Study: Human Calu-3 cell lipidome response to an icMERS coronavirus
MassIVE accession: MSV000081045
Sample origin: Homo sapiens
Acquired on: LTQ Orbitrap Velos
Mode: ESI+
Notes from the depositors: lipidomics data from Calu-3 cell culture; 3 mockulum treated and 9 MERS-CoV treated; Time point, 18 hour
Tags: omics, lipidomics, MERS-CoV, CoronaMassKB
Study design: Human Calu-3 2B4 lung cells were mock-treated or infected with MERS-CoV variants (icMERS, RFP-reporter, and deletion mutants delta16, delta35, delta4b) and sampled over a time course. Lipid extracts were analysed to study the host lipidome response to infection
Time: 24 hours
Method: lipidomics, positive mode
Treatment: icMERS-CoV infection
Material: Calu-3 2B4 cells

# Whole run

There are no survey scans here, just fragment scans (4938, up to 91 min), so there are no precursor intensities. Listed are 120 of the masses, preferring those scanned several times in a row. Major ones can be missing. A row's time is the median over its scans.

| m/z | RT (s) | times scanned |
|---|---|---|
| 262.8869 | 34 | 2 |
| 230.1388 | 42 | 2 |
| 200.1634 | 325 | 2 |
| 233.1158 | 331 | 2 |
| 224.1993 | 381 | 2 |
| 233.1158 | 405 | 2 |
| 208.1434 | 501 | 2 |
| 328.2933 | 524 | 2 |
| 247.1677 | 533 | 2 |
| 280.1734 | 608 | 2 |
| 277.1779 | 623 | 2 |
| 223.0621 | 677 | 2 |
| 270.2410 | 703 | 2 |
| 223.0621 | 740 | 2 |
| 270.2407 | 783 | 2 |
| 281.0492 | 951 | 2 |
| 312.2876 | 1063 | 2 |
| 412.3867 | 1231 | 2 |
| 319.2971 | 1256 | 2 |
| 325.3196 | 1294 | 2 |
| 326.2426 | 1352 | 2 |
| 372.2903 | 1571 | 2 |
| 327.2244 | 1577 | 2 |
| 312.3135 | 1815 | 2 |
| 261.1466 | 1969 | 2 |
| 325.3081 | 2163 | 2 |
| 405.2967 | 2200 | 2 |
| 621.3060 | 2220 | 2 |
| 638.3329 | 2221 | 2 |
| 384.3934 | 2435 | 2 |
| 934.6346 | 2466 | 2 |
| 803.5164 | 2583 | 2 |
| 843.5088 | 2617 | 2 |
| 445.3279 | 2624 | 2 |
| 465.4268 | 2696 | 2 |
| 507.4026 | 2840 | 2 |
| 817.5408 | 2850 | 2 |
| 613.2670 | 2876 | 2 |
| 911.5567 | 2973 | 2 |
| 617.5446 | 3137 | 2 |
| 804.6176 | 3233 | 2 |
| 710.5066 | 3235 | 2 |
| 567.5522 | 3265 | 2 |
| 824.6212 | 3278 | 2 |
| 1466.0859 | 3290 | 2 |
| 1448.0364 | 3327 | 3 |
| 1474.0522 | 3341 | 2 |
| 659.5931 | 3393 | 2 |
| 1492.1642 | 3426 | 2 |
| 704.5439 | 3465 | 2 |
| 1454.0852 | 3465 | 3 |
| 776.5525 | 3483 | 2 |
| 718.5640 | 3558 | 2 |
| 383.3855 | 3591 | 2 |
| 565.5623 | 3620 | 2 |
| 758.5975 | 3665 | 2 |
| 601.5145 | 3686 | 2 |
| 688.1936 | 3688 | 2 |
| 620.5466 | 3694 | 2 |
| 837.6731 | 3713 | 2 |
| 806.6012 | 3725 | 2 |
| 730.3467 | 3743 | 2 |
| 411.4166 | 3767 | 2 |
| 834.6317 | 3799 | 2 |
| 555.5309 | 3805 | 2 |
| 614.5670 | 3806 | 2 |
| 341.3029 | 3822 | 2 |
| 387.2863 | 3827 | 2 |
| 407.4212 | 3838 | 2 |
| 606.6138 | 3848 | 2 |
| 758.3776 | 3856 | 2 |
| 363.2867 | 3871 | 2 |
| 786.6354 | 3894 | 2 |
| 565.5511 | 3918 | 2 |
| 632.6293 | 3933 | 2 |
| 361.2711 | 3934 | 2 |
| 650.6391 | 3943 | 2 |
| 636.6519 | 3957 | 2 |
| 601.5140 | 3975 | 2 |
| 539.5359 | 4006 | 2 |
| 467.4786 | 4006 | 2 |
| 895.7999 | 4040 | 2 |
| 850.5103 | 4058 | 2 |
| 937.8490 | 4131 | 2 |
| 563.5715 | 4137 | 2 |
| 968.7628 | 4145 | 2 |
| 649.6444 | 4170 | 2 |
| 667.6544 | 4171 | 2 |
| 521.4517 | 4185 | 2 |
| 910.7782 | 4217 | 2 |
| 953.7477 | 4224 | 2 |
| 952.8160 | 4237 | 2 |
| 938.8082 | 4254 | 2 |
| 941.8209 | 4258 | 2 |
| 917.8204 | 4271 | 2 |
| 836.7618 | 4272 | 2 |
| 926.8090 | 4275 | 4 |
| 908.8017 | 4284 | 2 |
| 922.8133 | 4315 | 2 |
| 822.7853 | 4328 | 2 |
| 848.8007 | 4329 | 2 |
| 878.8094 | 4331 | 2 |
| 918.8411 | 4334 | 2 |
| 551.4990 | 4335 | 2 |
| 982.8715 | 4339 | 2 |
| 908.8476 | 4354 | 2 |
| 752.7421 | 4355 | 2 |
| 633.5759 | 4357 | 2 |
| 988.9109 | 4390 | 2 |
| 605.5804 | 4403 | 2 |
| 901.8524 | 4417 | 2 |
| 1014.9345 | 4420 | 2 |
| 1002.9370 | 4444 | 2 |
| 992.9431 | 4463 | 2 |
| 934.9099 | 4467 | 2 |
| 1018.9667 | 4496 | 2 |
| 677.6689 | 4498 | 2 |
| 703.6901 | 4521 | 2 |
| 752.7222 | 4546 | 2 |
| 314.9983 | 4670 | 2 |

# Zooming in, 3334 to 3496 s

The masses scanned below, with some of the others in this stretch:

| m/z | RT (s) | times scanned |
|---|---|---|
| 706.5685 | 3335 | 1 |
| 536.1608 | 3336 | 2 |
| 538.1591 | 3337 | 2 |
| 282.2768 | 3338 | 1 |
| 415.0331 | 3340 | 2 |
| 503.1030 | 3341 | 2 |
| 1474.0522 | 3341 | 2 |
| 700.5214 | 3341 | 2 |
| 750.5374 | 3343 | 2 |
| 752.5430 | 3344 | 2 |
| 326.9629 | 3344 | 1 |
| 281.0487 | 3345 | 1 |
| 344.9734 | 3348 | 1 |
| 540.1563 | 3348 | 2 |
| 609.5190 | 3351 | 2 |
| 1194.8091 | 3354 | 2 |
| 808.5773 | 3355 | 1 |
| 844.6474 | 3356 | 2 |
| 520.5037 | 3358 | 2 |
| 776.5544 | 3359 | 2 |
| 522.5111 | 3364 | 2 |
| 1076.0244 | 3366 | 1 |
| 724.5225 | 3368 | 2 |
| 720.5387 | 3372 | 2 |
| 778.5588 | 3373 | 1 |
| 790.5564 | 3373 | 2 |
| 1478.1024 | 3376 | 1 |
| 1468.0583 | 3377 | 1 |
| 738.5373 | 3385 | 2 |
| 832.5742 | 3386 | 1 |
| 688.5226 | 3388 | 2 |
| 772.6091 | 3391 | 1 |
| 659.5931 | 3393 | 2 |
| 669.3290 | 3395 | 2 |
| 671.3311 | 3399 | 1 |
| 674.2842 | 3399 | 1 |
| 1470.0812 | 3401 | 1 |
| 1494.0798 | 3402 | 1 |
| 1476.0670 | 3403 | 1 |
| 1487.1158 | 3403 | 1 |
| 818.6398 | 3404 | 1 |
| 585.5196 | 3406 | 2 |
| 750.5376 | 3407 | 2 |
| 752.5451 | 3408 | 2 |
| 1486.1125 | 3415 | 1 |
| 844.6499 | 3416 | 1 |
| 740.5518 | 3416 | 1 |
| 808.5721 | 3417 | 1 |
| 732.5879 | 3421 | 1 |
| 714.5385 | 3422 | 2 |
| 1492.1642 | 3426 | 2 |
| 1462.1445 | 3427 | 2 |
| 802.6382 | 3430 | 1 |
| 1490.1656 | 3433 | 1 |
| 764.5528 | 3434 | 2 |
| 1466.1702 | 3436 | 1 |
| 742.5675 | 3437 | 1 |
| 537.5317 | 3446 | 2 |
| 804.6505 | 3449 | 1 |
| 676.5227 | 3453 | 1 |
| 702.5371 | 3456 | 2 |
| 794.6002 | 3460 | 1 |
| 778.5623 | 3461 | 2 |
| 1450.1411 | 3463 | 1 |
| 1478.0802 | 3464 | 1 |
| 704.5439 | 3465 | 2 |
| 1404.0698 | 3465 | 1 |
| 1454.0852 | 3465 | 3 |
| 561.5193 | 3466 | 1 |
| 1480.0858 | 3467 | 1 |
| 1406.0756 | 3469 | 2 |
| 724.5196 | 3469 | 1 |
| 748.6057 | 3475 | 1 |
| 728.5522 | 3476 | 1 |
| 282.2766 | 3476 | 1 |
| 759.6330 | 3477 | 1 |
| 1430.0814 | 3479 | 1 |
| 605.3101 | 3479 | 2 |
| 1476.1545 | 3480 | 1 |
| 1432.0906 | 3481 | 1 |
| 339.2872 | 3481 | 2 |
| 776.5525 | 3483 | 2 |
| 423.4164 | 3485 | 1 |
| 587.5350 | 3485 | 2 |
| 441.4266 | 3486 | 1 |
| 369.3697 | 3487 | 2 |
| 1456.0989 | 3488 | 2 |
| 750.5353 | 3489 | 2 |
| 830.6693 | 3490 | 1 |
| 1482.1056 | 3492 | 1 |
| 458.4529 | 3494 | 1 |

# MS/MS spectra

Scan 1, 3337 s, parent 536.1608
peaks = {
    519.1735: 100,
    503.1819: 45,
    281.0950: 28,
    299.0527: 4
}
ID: Reads as siloxane background ion. This scan alone may not settle the call. Estimated probability 0.93.

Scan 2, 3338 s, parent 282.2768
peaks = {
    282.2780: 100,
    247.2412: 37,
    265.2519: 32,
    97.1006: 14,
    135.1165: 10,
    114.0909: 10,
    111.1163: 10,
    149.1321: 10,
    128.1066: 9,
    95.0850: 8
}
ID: Tentatively the lipid FA 18:1 amide (C18H35NO, [M+H]+). Estimated probability 0.61.
Peaks:
282.2780 C18H36NO+ (precursor)
265.2519 C18H33O+
247.2412 C18H31+
149.1321 C11H17+
135.1165 C10H15+
128.1066 C7H14NO+
114.0909 C6H12NO+
111.1163 C8H15+
97.1006 C7H13+
95.0850 C7H11+

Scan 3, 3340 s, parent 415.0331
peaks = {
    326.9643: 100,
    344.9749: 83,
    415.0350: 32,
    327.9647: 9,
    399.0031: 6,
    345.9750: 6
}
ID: Reads as inorganic or metal-containing ion. Estimated probability 0.80.

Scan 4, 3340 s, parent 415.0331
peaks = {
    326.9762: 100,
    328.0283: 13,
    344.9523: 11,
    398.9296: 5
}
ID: Reads as inorganic or metal-containing ion. Estimated probability 0.65.

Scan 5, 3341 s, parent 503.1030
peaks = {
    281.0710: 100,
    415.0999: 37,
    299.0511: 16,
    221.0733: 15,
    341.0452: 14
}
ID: Reads as siloxane background ion. This scan alone may not settle the call. Estimated probability 0.93.

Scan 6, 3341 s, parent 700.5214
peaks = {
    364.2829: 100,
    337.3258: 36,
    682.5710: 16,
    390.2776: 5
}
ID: Ion formula C39H75NO7P+; adduct and structure open. Estimated probability 0.97. Class: Glycerophospholipids. This scan alone may not settle the call.
Peaks:
364.2829 C22H38NO3+

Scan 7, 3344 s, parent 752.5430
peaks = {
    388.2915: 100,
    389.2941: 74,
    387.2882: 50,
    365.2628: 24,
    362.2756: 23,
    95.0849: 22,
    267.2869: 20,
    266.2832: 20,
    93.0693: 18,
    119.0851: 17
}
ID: Low-mass fragments fit 119.0851 C9H11+, 95.0849 C7H11+, 93.0693 C7H9+. No formula scored well. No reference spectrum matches.

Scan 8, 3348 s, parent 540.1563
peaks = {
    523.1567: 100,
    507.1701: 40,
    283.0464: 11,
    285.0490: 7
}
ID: Formula candidates: C22H32NNaO11P+ 0.19. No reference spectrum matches.

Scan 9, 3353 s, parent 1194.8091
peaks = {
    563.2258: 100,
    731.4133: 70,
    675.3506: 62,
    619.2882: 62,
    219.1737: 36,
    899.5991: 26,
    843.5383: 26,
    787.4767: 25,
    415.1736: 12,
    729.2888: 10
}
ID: Best ion formula, uncertain: C73H112NO12+. Estimated probability 0.35.
Peaks:
899.5991 C56H83O9+
843.5383 C52H75O9+
787.4767 C48H67O9+
731.4133 C44H59O9+
729.2888 C41H45O12+
675.3506 C40H51O9+
415.1736 C23H27O7+
219.1737 C15H23O+

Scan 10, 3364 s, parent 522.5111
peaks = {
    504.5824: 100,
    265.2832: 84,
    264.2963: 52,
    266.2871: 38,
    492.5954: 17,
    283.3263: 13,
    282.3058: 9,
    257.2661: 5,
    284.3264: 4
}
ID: Best ion formula, uncertain: C34H66NO2+. What was isolated is the M+2 isotope of that ion.

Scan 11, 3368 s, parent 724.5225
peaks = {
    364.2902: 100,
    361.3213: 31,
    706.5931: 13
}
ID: Best ion formula, uncertain: C41H75NO7P+. This scan alone may not settle the call.

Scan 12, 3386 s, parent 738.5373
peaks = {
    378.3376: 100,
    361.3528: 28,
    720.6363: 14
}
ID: Ion formula C42H77NO7P+; adduct and structure open. This scan alone may not settle the call.

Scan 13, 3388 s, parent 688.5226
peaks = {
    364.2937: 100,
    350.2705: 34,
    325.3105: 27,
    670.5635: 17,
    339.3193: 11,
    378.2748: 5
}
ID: Ion formula C38H75NO7P+; adduct and structure open. This scan alone may not settle the call.

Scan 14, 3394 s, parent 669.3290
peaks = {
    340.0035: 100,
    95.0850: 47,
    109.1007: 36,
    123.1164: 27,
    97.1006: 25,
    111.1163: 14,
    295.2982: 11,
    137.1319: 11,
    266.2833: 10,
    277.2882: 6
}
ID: Low-mass fragments fit 137.1319 C10H17+, 123.1164 C9H15+, 111.1163 C8H15+, 109.1007 C8H13+, 97.1006 C7H13+, 95.0850 C7H11+. No formula scored well. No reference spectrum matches.

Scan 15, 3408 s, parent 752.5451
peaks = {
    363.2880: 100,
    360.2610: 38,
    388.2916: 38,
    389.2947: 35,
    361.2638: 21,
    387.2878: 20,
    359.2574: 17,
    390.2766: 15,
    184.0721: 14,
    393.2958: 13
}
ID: No formula scored well. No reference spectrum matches.

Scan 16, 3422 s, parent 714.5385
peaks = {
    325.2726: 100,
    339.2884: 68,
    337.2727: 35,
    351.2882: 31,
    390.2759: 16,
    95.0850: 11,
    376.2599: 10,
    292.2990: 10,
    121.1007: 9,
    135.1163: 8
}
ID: C40H77NO7P+; most likely C40H76NO7P as [M+H]+. No structure assigned. Estimated probability 0.99.
Peaks:
390.2759 C20H41NO4P+
376.2599 C19H39NO4P+
351.2882 C22H39O3+
339.2884 C21H39O3+
337.2727 C21H37O3+
325.2726 C20H37O3+
292.2990 C20H38N+
135.1163 C10H15+
121.1007 C9H13+
95.0850 C7H11+

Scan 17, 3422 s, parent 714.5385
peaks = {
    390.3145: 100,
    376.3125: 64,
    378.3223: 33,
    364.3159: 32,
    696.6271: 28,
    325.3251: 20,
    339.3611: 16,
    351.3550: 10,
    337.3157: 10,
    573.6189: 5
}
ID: C40H77NO7P+; most likely C40H76NO7P as [M+H]+. No structure assigned. Estimated probability 0.93. Class: Glycerophospholipids. This scan alone may not settle the call.
Peaks:
390.3145 C28H40N+
339.3611 C23H47O+

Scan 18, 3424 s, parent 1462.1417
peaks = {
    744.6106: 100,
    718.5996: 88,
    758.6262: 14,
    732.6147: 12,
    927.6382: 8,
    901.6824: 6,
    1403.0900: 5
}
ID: Best ion formula, uncertain: C80H164N2NaO14P2+. This ion alone may not settle the call. Much of the strong signal is not assigned to this ion.

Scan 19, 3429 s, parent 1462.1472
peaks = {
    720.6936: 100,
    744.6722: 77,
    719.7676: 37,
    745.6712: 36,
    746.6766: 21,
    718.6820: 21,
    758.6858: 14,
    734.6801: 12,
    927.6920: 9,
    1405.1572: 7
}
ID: Ion formula C80H164N2NaO14P2+; adduct and structure open. This ion alone may not settle the call. Much of the strong signal is not assigned to this ion.

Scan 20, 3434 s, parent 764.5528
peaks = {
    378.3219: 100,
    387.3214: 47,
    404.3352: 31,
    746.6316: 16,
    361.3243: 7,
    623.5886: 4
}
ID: Ion formula C44H79NO7P+; adduct and structure open. This scan alone may not settle the call.

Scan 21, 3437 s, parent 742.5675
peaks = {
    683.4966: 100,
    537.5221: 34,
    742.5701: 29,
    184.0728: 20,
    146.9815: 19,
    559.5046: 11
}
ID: Best ion formula, uncertain: C40H82NNaO7P+. Estimated probability 0.71. Class: Glycerophospholipids.
Peaks:
742.5701 C40H82NNaO7P+ (precursor)
683.4966 C37H73NaO7P+
537.5221 C35H69O3+
146.9815 C2H5NaO4P+

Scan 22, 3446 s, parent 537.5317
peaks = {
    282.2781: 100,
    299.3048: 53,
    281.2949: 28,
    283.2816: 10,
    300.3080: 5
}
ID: [M+H]+ of C34H68N2O2; a weak lead is N-[2-(hexadecanoylamino)ethyl]hexadecanamide, CCCCCCCCCCCCCCCC(=O)NCCNC(=O)CCCCCCCCCCCCCCC or something close to it. Estimated probability 0.68. Class: Fatty Acyls.
Peaks:
299.3048 C18H39N2O+
282.2781 C18H36NO+
281.2949 C18H37N2+

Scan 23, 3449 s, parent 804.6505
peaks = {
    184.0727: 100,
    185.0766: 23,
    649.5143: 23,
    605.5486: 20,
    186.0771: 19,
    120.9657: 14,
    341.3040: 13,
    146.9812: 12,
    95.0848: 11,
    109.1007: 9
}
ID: Low-mass fragments fit 109.1007 C8H13+, 95.0848 C7H11+. No formula scored well. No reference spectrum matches.

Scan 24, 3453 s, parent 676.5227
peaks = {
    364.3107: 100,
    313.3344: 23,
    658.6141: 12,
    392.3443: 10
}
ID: C37H75NO7P+; most likely C37H74NO7P as [M+H]+. No structure assigned. Estimated probability 0.89. Class: Glycerophospholipids. This scan alone may not settle the call.

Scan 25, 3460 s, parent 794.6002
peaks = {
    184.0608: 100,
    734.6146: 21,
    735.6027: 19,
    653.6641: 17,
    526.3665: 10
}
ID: Best ion formula, uncertain: C46H85NO7P+. This scan alone may not settle the call.

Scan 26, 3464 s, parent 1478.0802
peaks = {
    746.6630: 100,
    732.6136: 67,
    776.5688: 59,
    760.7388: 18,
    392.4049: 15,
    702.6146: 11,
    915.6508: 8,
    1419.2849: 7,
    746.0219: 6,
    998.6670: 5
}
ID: Best ion formula, uncertain: C82H156N2NaO14P2+. This ion alone may not settle the call. Much of the strong signal is not assigned to this ion.

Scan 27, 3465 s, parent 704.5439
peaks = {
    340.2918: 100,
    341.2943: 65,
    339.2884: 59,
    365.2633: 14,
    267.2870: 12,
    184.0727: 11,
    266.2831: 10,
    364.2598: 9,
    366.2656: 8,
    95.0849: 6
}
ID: Best ion formula, uncertain: C39H77NO7P+. What was isolated is the M+2 isotope of that ion. Estimated probability 0.71.

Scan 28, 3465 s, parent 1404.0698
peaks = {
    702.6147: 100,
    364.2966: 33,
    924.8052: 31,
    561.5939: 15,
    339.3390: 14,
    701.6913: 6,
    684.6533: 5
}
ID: Best ion formula, uncertain: C78H153N2O14P2+. This ion alone may not settle the call. Much of the strong signal is not assigned to this ion.

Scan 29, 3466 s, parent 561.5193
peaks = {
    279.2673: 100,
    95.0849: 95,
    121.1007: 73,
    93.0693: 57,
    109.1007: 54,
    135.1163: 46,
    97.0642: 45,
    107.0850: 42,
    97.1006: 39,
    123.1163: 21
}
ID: C37H69O3+; most likely C37H68O3 as [M+H]+. No structure assigned. Estimated probability 0.82.
Peaks:
279.2673 C19H35O+
135.1163 C10H15+
123.1163 C9H15+
121.1007 C9H13+
109.1007 C8H13+
107.0850 C8H11+
97.1006 C7H13+
97.0642 C6H9O+
95.0849 C7H11+
93.0693 C7H9+

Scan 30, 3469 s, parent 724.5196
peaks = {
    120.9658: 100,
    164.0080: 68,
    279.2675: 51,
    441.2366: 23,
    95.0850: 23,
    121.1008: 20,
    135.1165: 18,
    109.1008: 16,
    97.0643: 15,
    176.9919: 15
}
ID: Ion formula C39H76NNaO7P+; adduct and structure open. Estimated probability 0.95.
Peaks:
441.2366 C21H39NaO6P+
279.2675 C19H35O+
176.9919 C3H7NaO5P+
164.0080 C2H8NNaO4P+
135.1165 C10H15+
121.1008 C9H13+
109.1008 C8H13+
97.0643 C6H9O+
95.0850 C7H11+

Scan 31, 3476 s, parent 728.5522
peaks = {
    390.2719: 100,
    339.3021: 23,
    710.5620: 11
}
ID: Best ion formula, uncertain: C41H79NO7P+. This scan alone may not settle the call.

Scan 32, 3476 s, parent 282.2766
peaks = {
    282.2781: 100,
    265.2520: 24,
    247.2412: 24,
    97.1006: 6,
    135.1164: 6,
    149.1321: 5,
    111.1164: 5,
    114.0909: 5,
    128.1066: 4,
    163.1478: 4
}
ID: Tentatively the lipid FA 18:1 amide (C18H35NO, [M+H]+). Estimated probability 0.61.
Peaks:
282.2781 C18H36NO+ (precursor)
265.2520 C18H33O+
247.2412 C18H31+
149.1321 C11H17+
135.1164 C10H15+
128.1066 C7H14NO+
114.0909 C6H12NO+
111.1164 C8H15+
97.1006 C7H13+

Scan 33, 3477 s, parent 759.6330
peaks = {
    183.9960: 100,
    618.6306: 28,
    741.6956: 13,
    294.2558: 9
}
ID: Ion formula C43H88N2O6P+; adduct and structure open.

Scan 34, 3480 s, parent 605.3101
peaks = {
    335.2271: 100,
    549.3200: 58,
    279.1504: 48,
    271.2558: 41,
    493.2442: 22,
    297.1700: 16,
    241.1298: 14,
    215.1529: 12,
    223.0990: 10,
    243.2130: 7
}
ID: Ion formula C33H51O6P2+; adduct and structure open. This scan alone may not settle the call.

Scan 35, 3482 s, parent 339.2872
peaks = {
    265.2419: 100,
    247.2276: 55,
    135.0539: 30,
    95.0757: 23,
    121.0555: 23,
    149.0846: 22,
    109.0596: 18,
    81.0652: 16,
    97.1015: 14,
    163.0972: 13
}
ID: Ion formula C21H39O3+; adduct and structure open. This scan alone may not settle the call. Much of the strong signal is not assigned to this ion.

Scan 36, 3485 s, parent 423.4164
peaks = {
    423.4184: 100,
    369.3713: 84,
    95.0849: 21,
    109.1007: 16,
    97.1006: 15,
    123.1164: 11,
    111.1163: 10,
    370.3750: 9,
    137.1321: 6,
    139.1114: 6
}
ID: Formula candidates: C28H55O2+ 0.86. Top candidate: [M+H]+ of C28H54O2. Assuming C28H55O2+: fragment formulas: 369.3713 C24H49O2+, 139.1114 C9H15O+, 137.1321 C10H17+, 123.1164 C9H15+, 111.1163 C8H15+, 109.1007 C8H13+, 97.1006 C7H13+, 95.0849 C7H11+. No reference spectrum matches.

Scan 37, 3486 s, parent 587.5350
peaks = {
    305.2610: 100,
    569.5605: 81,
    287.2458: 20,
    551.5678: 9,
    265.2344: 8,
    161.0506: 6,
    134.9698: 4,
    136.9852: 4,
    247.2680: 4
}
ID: Best ion formula, uncertain: C39H71O3+. This scan alone may not settle the call. Much of the strong signal is not assigned to this ion.

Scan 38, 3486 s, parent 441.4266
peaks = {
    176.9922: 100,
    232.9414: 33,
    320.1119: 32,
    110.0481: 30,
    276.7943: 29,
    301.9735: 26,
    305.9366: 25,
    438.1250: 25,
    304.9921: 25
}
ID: Best ion formula, uncertain: C28H57O3+. This ion alone may not settle the call.

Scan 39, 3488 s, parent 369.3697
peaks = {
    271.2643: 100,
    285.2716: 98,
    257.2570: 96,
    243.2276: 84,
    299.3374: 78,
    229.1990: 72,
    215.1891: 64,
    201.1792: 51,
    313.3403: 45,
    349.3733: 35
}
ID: Best ion formula, uncertain: C24H49O2+. Much of the strong signal is not assigned to this ion.

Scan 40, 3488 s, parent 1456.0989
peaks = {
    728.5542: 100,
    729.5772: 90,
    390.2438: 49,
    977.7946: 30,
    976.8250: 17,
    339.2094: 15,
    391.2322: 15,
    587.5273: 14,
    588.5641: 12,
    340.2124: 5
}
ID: Best ion formula, uncertain: C82H157N2O14P2+. This ion alone may not settle the call. Much of the strong signal is not assigned to this ion.

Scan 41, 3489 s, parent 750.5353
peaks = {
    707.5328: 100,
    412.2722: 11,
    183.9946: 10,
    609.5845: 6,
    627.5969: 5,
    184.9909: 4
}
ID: C41H78NNaO7P+; most likely C41H78NO7P as [M+Na]+. No structure assigned. Estimated probability 0.87. Class: Glycerophospholipids. This scan alone may not settle the call.
Peaks:
707.5328 C40H77NaO6P+

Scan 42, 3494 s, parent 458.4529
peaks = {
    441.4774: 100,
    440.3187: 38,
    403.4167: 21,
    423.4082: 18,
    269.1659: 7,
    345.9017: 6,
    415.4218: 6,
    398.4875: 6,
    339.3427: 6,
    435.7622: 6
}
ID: Best ion formula, uncertain: C28H60NO3+. This scan alone may not settle the call. Much of the strong signal is not assigned to this ion.

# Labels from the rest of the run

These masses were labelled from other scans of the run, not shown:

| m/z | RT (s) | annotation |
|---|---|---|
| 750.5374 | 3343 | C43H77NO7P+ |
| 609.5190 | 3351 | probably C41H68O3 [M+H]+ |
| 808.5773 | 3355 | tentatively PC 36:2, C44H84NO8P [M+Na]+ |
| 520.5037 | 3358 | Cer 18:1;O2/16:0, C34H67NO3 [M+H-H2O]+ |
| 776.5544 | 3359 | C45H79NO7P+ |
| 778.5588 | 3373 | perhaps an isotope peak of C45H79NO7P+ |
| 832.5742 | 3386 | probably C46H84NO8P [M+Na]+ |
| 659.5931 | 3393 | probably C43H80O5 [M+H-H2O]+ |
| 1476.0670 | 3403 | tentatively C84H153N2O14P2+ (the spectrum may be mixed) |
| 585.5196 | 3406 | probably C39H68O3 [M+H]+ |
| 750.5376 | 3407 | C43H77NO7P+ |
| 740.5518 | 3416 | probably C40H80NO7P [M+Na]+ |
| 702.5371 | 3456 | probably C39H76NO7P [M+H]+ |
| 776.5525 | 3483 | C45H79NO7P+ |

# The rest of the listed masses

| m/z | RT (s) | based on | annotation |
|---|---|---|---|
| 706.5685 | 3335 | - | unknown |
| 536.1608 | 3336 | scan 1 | probably a siloxane background ion |
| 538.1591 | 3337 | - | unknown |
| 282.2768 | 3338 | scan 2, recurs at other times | tentatively FA 18:1 amide, C18H35NO [M+H]+, usually a lab contaminant (perhaps background, or a peak's tail) |
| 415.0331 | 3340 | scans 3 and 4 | probably an inorganic or metal-containing ion |
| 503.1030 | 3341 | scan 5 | probably a siloxane background ion |
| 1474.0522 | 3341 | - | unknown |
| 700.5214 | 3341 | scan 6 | probably C39H75NO7P+ |
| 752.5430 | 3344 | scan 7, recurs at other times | unknown (perhaps background, or a peak's tail) |
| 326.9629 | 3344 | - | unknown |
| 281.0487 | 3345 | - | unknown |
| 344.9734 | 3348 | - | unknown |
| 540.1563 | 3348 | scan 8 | unknown |
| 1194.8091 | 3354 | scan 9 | tentatively C73H112NO12+ |
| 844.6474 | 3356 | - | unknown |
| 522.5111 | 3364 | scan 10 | perhaps an isotope peak of C34H66NO2+ |
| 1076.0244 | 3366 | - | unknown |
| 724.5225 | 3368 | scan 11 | tentatively C41H75NO7P+ |
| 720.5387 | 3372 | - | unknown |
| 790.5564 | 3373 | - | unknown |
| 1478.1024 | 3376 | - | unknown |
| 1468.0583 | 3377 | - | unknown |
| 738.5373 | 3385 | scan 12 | probably C42H77NO7P+ |
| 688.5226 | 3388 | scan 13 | probably C38H75NO7P+ |
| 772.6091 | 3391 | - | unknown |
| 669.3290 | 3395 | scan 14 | unknown |
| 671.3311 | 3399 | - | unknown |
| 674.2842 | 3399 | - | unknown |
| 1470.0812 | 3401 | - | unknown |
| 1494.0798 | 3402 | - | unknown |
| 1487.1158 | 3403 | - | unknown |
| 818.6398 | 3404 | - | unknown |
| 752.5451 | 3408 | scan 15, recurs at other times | unknown (perhaps background, or a peak's tail) |
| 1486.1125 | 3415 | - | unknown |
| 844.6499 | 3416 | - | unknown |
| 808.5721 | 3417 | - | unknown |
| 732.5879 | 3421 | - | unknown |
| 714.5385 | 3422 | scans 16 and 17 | probably C40H76NO7P [M+H]+ |
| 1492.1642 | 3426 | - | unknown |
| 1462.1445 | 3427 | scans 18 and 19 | tentatively C80H164N2NaO14P2+ (the spectrum may be mixed) |
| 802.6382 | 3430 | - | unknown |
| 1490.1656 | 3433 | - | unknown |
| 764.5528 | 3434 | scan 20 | probably C44H79NO7P+ |
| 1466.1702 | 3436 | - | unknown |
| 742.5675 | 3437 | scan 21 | tentatively C40H82NNaO7P+ |
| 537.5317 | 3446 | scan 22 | tentatively N-[2-(hexadecanoylamino)ethyl]hexadecanamide or an isomer, C34H68N2O2 [M+H]+, usually a lab contaminant |
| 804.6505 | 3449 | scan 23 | unknown |
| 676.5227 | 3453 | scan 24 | probably C37H74NO7P [M+H]+ |
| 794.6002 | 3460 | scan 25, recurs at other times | tentatively C46H85NO7P+ (perhaps background, or a peak's tail) |
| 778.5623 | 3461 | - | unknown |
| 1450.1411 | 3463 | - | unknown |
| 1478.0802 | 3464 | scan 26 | tentatively C82H156N2NaO14P2+ (the spectrum may be mixed) |
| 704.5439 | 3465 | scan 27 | perhaps an isotope peak of C39H77NO7P+ |
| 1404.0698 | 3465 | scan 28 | tentatively C78H153N2O14P2+ (the spectrum may be mixed) |
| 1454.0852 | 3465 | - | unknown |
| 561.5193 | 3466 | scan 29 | probably C37H68O3 [M+H]+ |
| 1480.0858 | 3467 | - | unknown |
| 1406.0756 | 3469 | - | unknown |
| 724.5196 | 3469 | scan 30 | C39H76NNaO7P+ |
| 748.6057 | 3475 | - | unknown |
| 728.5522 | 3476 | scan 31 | tentatively C41H79NO7P+ |
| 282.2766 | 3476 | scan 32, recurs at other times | tentatively FA 18:1 amide, C18H35NO [M+H]+, usually a lab contaminant (perhaps background, or a peak's tail) |
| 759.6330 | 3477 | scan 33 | probably C43H88N2O6P+ |
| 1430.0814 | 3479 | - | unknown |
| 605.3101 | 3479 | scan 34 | probably C33H51O6P2+ |
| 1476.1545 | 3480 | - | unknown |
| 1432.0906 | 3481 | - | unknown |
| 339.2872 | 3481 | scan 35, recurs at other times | probably C21H39O3+ (the spectrum may be mixed) (perhaps background, or a peak's tail) |
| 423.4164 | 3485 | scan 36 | unknown |
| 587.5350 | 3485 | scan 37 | tentatively C39H71O3+ (the spectrum may be mixed) |
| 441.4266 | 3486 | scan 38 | tentatively C28H57O3+ |
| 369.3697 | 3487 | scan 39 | tentatively C24H49O2+ (the spectrum may be mixed) |
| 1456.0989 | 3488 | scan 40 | tentatively C82H157N2O14P2+ (the spectrum may be mixed) |
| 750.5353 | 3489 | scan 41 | probably C41H78NO7P [M+Na]+ |
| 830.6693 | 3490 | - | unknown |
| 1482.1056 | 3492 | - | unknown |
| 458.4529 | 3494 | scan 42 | tentatively C28H60NO3+ (the spectrum may be mixed) |